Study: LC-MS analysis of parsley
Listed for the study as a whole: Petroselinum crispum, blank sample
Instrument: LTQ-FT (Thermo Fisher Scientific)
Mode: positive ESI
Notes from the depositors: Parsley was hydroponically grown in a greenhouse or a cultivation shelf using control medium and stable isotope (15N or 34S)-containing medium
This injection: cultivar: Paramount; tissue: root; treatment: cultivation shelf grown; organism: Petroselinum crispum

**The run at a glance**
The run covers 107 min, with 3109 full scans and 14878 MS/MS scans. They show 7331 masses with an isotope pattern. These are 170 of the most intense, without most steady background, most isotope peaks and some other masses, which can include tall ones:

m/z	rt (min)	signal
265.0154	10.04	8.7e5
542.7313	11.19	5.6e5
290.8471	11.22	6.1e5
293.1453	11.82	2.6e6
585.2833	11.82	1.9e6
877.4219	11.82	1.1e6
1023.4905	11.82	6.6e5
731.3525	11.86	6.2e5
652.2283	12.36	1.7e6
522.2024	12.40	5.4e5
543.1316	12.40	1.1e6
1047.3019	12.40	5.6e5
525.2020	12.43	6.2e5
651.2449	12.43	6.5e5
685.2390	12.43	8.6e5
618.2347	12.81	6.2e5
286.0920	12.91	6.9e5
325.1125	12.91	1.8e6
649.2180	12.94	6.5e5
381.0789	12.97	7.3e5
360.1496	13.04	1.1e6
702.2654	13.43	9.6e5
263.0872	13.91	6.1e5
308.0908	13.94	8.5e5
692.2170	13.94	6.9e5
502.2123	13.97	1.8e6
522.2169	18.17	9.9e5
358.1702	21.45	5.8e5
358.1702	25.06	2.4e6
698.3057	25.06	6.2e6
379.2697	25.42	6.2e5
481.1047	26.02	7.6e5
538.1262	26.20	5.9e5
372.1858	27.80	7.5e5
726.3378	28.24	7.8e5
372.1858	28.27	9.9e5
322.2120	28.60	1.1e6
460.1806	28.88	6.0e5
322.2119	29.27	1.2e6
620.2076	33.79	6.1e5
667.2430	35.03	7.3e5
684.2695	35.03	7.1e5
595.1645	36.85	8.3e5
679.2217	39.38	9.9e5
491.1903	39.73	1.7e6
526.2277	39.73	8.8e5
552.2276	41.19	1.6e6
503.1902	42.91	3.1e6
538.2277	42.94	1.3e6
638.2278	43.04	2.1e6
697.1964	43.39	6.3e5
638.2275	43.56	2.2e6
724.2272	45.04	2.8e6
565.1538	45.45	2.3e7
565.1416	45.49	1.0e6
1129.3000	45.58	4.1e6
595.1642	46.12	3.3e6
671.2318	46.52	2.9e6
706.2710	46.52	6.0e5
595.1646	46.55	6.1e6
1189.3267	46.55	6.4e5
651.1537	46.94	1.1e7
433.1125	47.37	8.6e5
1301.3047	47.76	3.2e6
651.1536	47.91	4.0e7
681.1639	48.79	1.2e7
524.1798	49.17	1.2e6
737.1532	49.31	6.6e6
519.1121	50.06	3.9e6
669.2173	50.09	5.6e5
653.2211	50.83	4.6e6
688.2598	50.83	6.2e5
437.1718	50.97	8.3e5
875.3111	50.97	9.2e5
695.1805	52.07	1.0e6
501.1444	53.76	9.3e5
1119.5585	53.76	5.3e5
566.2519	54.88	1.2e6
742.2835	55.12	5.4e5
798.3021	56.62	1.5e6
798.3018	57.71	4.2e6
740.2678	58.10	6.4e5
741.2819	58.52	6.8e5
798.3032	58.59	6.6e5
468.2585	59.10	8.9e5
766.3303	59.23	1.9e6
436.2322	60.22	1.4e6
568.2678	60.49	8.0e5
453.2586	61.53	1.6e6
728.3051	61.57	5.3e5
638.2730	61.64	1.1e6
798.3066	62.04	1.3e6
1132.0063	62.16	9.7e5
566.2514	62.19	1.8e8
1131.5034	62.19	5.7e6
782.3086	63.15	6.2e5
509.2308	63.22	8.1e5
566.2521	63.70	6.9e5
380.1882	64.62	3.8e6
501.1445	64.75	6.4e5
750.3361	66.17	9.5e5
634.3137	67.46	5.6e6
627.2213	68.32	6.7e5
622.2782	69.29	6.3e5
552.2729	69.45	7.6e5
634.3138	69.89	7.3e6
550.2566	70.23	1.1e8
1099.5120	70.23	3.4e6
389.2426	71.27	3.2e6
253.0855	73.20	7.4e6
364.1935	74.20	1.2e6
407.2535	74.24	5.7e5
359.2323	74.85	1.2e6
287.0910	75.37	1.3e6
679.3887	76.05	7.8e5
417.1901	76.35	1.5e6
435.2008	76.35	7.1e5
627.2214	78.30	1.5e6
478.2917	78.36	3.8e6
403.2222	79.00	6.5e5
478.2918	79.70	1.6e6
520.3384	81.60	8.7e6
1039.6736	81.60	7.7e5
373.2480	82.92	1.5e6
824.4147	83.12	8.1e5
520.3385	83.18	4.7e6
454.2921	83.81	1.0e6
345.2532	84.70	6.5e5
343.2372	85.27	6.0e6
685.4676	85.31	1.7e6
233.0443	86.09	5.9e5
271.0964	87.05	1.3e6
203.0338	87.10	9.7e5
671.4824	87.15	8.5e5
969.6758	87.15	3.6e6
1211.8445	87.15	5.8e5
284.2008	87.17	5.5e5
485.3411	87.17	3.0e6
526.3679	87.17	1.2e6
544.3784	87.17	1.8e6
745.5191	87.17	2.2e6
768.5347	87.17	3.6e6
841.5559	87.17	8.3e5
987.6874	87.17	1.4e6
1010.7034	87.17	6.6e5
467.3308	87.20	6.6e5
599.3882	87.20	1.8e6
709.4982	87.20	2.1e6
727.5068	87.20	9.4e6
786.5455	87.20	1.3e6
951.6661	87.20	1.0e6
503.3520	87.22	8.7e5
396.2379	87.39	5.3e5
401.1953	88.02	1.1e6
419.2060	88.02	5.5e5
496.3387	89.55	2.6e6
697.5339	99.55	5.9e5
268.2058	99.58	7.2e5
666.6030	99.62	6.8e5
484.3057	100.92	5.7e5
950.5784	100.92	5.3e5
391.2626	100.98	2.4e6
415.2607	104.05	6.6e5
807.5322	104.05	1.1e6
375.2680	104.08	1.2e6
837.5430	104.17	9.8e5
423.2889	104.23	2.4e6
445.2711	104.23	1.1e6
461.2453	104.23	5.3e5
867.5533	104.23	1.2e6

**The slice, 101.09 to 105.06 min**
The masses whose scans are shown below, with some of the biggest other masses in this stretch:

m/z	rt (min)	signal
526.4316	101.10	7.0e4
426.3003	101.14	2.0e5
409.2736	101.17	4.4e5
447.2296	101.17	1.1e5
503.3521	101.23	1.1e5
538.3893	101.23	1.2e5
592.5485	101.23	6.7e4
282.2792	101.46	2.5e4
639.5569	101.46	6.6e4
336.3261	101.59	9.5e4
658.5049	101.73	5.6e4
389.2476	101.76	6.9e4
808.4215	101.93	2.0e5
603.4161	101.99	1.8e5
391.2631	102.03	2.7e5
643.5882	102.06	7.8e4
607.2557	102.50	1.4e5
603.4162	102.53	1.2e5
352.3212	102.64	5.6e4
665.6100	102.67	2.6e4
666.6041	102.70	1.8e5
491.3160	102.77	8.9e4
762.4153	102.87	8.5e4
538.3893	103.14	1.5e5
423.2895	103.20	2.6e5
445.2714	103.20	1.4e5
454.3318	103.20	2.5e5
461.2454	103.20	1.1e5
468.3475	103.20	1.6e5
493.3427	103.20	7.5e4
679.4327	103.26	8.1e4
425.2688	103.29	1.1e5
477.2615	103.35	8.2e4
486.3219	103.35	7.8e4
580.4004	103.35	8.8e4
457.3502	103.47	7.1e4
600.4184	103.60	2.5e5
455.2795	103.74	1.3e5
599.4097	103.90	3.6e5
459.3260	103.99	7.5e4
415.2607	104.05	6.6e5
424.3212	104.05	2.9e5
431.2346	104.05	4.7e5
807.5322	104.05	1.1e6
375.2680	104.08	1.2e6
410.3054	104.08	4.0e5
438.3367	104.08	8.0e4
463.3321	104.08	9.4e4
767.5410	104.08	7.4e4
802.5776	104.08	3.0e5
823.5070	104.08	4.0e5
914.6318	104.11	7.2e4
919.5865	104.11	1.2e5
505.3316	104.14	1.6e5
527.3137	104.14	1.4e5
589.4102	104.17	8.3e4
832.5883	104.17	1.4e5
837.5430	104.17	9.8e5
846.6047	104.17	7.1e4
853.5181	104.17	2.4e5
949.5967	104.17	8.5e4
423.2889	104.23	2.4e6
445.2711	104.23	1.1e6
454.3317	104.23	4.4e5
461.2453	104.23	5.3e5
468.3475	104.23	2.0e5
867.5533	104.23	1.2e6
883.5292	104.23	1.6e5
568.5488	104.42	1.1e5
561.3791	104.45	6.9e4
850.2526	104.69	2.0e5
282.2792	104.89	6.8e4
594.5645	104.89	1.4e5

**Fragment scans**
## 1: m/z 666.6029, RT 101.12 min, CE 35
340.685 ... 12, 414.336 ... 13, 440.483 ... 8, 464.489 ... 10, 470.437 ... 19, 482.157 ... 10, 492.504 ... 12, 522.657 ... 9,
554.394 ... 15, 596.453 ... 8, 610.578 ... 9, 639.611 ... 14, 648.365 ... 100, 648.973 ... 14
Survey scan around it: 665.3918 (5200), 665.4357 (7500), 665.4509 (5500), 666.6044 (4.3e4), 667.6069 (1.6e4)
Tentative composition C41H80NO5+. Much of the strong signal is not assigned to this ion.

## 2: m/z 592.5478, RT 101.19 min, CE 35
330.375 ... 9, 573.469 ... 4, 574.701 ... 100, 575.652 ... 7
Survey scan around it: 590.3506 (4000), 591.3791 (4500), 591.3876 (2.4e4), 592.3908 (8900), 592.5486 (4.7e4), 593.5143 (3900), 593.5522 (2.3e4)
Reads as inorganic or metal-containing ion. This scan alone may not settle the call. (p = 0.78)

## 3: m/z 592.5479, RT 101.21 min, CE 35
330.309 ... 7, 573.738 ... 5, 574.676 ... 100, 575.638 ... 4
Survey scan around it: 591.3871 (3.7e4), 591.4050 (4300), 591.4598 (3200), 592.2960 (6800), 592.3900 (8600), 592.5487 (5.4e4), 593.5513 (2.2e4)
Reads as inorganic or metal-containing ion. (p = 0.65)

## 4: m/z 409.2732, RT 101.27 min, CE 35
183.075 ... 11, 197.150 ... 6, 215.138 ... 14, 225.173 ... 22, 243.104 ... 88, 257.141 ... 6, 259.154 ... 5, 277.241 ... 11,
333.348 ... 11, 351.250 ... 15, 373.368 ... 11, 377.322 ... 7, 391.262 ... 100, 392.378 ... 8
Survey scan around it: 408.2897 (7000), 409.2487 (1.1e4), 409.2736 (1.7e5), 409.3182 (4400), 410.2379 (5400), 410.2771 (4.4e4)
Tentative composition C27H37O3+.

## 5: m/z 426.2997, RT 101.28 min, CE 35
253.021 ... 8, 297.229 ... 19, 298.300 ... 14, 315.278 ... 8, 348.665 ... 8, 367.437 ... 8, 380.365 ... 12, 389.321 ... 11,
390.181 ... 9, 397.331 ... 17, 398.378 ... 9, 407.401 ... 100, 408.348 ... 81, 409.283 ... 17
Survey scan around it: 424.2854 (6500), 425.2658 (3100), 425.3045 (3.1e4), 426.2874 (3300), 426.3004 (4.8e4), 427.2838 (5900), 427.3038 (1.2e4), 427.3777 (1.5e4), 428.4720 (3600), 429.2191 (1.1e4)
Elutes with scan 4, and together they fit one molecule, C27H36O3, as [M+H]+ there and [M+NH4]+ here. So this ion is probably C27H40NO3+.

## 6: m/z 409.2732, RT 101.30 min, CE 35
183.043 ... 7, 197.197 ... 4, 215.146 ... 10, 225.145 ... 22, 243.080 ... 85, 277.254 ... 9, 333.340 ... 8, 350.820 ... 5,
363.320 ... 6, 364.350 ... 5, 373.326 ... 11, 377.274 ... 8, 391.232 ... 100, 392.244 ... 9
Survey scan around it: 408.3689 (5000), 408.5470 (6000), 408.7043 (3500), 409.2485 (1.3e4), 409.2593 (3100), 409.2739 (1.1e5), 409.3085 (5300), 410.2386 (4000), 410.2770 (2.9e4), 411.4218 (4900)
Tentative composition C27H37O3+. This scan alone may not settle the call. Much of the strong signal is not assigned to this ion.

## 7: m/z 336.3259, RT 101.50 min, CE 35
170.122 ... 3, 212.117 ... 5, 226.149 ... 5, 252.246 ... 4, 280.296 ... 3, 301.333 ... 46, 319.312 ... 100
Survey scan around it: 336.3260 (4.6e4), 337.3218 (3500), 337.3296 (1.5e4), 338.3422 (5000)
Tentative composition C22H42NO+. This scan alone may not settle the call. Much of the strong signal is not assigned to this ion.

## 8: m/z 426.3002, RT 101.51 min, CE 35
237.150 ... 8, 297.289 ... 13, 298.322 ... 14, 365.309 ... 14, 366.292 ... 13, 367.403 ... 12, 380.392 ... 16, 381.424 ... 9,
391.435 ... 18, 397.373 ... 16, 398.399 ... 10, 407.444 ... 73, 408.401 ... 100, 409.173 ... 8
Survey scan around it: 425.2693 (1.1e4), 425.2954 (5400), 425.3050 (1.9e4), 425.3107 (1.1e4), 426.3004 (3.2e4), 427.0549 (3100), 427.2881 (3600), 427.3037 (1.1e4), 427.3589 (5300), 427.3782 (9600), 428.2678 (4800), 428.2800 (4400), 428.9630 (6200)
This mass peaks at the same time as that of scan 4, and together they fit one molecule, C27H36O3, as [M+H]+ there and [M+NH4]+ here. That would make the ion C27H40NO3+.

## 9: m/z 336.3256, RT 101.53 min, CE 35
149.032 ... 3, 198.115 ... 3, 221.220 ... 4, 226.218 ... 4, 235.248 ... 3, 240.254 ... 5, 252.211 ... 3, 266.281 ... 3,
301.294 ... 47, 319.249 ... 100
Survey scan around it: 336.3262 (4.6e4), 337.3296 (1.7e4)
Tentative composition C22H42NO+. This scan alone may not settle the call. Much of the strong signal is not assigned to this ion.

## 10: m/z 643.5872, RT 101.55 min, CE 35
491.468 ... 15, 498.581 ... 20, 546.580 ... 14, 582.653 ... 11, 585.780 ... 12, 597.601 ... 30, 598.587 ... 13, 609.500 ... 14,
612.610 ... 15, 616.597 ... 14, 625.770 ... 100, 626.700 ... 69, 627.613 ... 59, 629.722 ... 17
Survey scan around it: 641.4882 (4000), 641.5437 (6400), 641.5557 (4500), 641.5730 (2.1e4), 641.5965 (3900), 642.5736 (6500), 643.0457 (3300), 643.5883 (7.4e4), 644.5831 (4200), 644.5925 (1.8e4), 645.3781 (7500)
Reads as inorganic or metal-containing ion. (p = 0.65)

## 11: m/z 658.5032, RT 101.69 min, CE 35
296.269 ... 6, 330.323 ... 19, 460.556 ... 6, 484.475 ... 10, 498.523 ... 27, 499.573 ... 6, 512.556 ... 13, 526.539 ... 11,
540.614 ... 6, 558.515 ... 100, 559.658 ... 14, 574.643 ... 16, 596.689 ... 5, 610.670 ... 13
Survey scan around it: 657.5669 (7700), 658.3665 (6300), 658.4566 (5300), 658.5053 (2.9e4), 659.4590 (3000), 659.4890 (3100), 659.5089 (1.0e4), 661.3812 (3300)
Reads as inorganic or metal-containing ion. (p = 0.65)

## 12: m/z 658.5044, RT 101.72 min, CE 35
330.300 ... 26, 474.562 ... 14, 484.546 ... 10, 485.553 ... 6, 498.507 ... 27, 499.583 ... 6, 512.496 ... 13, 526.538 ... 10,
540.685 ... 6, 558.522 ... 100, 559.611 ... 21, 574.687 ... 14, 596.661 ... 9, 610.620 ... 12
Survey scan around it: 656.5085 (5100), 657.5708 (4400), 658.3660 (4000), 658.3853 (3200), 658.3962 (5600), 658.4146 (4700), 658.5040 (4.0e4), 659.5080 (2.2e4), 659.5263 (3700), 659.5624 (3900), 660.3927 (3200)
Reads as inorganic or metal-containing ion. (p = 0.65)

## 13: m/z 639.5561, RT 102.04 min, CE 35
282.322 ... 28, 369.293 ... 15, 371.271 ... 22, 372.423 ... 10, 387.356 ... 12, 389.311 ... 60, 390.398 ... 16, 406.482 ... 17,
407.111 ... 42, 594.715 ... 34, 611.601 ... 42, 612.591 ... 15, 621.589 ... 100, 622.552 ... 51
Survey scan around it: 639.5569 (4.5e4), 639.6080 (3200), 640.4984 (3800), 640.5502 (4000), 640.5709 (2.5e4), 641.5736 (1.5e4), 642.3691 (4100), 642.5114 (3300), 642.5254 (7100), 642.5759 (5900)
Tentative composition C39H75O6+. This scan alone may not settle the call. Much of the strong signal is not assigned to this ion.

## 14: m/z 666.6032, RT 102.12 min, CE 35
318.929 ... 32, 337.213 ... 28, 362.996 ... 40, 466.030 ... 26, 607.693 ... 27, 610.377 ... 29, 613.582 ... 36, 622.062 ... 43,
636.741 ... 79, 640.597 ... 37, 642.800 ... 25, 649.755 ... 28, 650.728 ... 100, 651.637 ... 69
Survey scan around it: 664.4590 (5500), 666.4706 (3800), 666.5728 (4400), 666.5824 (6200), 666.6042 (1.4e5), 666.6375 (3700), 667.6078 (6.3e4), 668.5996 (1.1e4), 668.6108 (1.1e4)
Reads as inorganic or metal-containing ion. (p = 0.65)

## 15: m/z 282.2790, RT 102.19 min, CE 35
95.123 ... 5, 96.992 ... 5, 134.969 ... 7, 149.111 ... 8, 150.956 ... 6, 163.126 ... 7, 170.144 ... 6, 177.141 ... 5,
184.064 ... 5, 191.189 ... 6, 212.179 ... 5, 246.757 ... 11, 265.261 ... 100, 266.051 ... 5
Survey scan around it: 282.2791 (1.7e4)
Tentative composition C18H36NO+. Much of the strong signal is not assigned to this ion.

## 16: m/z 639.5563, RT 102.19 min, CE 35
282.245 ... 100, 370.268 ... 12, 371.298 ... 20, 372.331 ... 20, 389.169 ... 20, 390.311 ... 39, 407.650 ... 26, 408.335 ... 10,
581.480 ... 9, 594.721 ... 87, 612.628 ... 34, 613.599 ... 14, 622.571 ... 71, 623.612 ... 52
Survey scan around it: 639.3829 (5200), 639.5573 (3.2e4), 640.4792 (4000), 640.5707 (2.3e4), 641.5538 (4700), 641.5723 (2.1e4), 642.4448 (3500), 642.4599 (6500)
Tentative composition C39H75O6+. This scan alone may not settle the call. Much of the strong signal is not assigned to this ion.

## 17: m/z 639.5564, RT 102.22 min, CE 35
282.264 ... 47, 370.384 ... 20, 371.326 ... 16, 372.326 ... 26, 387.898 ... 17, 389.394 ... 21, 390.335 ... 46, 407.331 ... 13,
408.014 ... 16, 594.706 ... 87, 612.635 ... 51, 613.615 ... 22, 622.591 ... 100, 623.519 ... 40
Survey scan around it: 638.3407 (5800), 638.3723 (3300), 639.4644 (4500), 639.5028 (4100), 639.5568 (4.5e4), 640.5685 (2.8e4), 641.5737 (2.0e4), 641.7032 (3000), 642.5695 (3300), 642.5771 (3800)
Tentative composition C39H75O6+. This scan alone may not settle the call. Much of the strong signal is not assigned to this ion.

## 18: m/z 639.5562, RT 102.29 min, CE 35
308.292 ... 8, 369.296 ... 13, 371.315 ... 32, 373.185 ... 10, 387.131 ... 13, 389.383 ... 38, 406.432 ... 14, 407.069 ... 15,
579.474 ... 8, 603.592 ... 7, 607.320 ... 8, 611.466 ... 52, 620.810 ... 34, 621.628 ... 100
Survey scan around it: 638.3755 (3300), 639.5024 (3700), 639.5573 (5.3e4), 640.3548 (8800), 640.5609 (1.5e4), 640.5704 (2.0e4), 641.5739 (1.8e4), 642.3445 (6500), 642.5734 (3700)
Tentative composition C39H75O6+. This scan alone may not settle the call. Much of the strong signal is not assigned to this ion.

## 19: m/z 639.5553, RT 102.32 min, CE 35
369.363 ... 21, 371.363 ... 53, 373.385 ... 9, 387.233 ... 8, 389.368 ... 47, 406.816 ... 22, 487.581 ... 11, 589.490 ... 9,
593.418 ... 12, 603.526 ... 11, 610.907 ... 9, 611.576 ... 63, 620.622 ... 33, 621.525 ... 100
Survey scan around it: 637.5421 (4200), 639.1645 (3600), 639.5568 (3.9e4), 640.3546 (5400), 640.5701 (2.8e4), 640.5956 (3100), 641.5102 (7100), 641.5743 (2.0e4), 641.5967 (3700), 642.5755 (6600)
Tentative composition C39H75O6+. This scan alone may not settle the call. Much of the strong signal is not assigned to this ion.

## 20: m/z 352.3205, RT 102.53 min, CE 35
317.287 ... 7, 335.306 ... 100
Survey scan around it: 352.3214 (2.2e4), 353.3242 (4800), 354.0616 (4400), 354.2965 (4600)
Composition C22H42NO2+; not identified further. This scan alone may not settle the call. Much of the strong signal is not assigned to this ion.

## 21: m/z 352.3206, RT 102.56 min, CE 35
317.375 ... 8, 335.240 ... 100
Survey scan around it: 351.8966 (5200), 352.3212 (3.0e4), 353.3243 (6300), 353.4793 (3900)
Tentative composition C22H42NO2+. Much of the strong signal is not assigned to this ion.

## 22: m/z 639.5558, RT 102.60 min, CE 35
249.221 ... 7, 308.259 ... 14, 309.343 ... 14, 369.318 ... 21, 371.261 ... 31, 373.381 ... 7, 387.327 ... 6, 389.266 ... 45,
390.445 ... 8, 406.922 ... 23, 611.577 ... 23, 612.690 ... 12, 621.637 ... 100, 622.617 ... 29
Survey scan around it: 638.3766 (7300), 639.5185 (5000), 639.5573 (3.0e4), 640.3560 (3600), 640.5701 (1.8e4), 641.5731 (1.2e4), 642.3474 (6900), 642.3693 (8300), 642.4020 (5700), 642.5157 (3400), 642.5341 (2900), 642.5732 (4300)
Tentative composition C39H75O6+. This scan alone may not settle the call. Much of the strong signal is not assigned to this ion.

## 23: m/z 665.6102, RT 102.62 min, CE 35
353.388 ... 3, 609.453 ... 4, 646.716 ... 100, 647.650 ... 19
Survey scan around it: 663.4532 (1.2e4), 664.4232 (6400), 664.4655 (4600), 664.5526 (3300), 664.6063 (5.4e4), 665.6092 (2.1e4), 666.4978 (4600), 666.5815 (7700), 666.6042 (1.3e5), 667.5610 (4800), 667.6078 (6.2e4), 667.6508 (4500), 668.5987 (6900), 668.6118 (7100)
Reads as inorganic or metal-containing ion. (p = 0.65)

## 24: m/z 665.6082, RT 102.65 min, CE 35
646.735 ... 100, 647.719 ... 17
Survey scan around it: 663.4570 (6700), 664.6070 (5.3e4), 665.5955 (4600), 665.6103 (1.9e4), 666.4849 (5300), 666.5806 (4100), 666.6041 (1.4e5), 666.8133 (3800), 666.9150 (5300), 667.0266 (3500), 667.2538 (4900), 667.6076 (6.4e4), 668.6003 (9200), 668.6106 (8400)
Reads as inorganic or metal-containing ion. (p = 0.65)

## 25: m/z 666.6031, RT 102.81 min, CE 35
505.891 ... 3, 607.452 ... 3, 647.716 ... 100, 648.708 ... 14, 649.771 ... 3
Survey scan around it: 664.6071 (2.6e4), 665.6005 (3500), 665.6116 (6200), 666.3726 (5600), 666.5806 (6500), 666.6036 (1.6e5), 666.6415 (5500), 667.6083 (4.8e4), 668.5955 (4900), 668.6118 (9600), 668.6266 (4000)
Tentative composition C41H80NO5+. This scan alone may not settle the call. Much of the strong signal is not assigned to this ion.

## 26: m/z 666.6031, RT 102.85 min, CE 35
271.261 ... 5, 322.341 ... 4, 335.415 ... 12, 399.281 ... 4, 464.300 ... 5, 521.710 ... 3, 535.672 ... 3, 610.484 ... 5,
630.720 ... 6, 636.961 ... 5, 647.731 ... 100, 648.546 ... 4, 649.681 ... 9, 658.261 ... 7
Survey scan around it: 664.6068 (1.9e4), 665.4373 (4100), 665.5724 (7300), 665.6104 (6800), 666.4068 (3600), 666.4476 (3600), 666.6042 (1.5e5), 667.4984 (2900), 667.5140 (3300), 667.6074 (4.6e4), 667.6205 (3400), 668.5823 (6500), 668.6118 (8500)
Tentative composition C41H80NO5+. This scan alone may not settle the call. Much of the strong signal is not assigned to this ion.

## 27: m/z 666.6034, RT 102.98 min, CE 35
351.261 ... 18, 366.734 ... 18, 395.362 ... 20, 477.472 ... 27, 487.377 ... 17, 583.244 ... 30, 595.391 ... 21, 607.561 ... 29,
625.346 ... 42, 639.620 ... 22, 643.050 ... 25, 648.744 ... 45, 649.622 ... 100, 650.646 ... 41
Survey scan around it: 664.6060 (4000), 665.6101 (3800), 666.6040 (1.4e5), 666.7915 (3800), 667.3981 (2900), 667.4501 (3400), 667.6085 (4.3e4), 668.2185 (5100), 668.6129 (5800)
Tentative composition C41H80NO5+. This scan alone may not settle the call. Much of the strong signal is not assigned to this ion.

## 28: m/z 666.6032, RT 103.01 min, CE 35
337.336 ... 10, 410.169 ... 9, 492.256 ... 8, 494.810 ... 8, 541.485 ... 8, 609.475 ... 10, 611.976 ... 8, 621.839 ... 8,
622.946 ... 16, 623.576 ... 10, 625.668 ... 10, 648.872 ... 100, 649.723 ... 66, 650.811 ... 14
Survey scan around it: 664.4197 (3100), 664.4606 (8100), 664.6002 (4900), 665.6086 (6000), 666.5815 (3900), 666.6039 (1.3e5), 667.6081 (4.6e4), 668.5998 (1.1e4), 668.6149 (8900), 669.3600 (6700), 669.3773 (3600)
Tentative composition C41H80NO5+. This scan alone may not settle the call. Much of the strong signal is not assigned to this ion.

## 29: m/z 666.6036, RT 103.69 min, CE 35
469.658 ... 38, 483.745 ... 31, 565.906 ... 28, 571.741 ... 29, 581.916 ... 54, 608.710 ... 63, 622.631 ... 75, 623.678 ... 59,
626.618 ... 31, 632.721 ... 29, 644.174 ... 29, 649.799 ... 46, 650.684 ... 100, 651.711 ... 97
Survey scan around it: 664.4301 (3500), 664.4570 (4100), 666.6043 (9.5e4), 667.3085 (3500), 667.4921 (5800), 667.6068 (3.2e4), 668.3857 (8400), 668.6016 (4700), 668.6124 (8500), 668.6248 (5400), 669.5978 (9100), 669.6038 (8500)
Reads as inorganic or metal-containing ion. (p = 0.65)

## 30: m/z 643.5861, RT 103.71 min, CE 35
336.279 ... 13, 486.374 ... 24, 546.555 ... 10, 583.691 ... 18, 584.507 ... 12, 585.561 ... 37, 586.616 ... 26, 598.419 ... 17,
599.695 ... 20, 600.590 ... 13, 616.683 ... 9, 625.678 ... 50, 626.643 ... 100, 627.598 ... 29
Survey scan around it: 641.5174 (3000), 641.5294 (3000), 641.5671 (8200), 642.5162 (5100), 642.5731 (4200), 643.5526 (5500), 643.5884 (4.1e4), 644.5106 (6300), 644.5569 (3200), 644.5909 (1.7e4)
Reads as inorganic or metal-containing ion. (p = 0.65)

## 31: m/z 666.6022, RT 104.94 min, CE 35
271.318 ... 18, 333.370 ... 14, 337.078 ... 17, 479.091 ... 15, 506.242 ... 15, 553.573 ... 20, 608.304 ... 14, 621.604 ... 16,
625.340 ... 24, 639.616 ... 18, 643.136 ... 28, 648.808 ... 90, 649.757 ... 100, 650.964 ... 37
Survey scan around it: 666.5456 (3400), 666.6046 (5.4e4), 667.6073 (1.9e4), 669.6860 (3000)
Tentative composition C41H80NO5+. This scan alone may not settle the call. Much of the strong signal is not assigned to this ion.

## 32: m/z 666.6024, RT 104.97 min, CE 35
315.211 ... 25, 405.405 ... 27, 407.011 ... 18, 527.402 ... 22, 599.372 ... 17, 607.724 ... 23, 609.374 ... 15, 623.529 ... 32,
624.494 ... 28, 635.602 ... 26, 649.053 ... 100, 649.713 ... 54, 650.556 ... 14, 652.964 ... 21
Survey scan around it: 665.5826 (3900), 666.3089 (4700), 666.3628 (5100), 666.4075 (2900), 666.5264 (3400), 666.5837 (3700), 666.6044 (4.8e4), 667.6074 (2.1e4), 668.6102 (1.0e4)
Tentative composition C41H80NO5+. This scan alone may not settle the call. Much of the strong signal is not assigned to this ion.

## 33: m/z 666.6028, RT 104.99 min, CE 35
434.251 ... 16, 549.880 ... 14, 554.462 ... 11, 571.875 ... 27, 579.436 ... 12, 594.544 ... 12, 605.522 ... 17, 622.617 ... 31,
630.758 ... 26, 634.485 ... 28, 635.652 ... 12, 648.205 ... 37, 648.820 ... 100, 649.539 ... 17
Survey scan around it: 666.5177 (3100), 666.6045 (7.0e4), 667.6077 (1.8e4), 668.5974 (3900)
Tentative composition C41H80NO5+. This scan alone may not settle the call. Much of the strong signal is not assigned to this ion.

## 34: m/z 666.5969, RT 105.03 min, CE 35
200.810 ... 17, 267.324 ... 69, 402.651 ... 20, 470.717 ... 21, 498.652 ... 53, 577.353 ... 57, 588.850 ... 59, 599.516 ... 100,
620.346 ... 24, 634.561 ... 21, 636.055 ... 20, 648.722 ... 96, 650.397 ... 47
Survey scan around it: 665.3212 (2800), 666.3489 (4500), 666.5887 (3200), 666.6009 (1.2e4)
Reads as inorganic or metal-containing ion. (p = 0.65)

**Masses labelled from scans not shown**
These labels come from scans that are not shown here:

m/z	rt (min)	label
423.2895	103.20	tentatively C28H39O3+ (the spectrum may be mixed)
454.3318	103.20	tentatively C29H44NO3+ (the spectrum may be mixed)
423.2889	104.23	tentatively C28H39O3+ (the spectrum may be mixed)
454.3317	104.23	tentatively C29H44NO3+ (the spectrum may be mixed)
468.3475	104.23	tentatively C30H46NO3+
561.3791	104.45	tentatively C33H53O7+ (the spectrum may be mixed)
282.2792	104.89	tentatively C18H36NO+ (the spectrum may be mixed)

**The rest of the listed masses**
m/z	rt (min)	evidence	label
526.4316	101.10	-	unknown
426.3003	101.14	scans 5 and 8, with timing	probably [M+NH4]+ of the molecule that gives 409.2736 (tentatively C27H36O3)
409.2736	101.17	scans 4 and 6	tentatively C27H37O3+, which with 426.3003 and 447.2296 fits [M+H]+ of C27H36O3
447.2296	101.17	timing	probably [M+K]+ of the molecule that gives 409.2736 (tentatively C27H36O3)
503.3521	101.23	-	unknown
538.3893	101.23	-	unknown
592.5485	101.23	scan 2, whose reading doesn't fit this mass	unknown
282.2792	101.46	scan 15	tentatively C18H36NO+ (the spectrum may be mixed)
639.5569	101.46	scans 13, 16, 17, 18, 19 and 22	tentatively C39H75O6+ (the spectrum may be mixed)
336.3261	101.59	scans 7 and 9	tentatively C22H42NO+ (the spectrum may be mixed)
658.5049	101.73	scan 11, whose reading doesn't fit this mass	unknown
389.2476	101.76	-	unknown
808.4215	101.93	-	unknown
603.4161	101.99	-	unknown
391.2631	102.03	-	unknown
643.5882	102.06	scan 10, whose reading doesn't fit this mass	unknown
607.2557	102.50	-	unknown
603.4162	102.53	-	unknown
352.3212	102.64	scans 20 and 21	probably C22H42NO2+ (the spectrum may be mixed)
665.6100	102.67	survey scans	probably an isotope peak of 664.6066
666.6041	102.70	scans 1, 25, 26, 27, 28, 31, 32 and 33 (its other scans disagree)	tentatively C41H80NO5+ (the spectrum may be mixed)
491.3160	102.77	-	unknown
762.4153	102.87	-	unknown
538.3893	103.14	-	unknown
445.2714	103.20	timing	probably [M+Na]+ of the molecule that gives 423.2895 (tentatively C28H38O3)
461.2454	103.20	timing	probably [M+K]+ of the molecule that gives 423.2895 (tentatively C28H38O3)
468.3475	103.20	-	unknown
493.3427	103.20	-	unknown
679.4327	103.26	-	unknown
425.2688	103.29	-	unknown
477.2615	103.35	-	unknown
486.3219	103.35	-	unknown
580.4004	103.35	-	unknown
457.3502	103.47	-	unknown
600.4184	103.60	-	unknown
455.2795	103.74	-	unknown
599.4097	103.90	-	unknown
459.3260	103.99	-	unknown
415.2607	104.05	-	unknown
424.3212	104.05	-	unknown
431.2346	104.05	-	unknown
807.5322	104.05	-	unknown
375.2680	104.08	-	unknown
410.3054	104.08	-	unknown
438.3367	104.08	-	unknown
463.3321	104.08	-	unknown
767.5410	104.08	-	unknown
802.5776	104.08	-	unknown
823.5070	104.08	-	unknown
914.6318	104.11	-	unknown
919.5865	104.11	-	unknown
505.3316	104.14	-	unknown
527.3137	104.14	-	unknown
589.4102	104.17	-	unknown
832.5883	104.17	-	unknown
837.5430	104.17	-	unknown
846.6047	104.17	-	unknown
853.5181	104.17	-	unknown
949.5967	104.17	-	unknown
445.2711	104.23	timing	probably [M+Na]+ of the molecule that gives 423.2889 (tentatively C28H38O3)
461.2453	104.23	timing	probably [M+K]+ of the molecule that gives 423.2889 (tentatively C28H38O3)
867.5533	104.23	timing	probably [2M+Na]+ of the molecule that gives 423.2889 (tentatively C28H38O3)
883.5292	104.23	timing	probably [2M+K]+ of the molecule that gives 423.2889 (tentatively C28H38O3)
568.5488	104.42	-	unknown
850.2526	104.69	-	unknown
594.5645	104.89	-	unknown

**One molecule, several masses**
- At 101.17 min, 3 masses probably come from one molecule, C27H36O3: 409.2736 [M+H]+, 426.3003 [M+NH4]+ and 447.2296 [M+K]+.
- At 103.20 min, 3 masses probably come from one molecule, C28H38O3: 423.2895 [M+H]+, 445.2714 [M+Na]+ and 461.2454 [M+K]+.
- At 104.23 min, 5 masses probably come from one molecule, C28H38O3: 423.2889 [M+H]+, 445.2711 [M+Na]+, 461.2453 [M+K]+, 867.5533 [2M+Na]+ and 883.5292 [2M+K]+.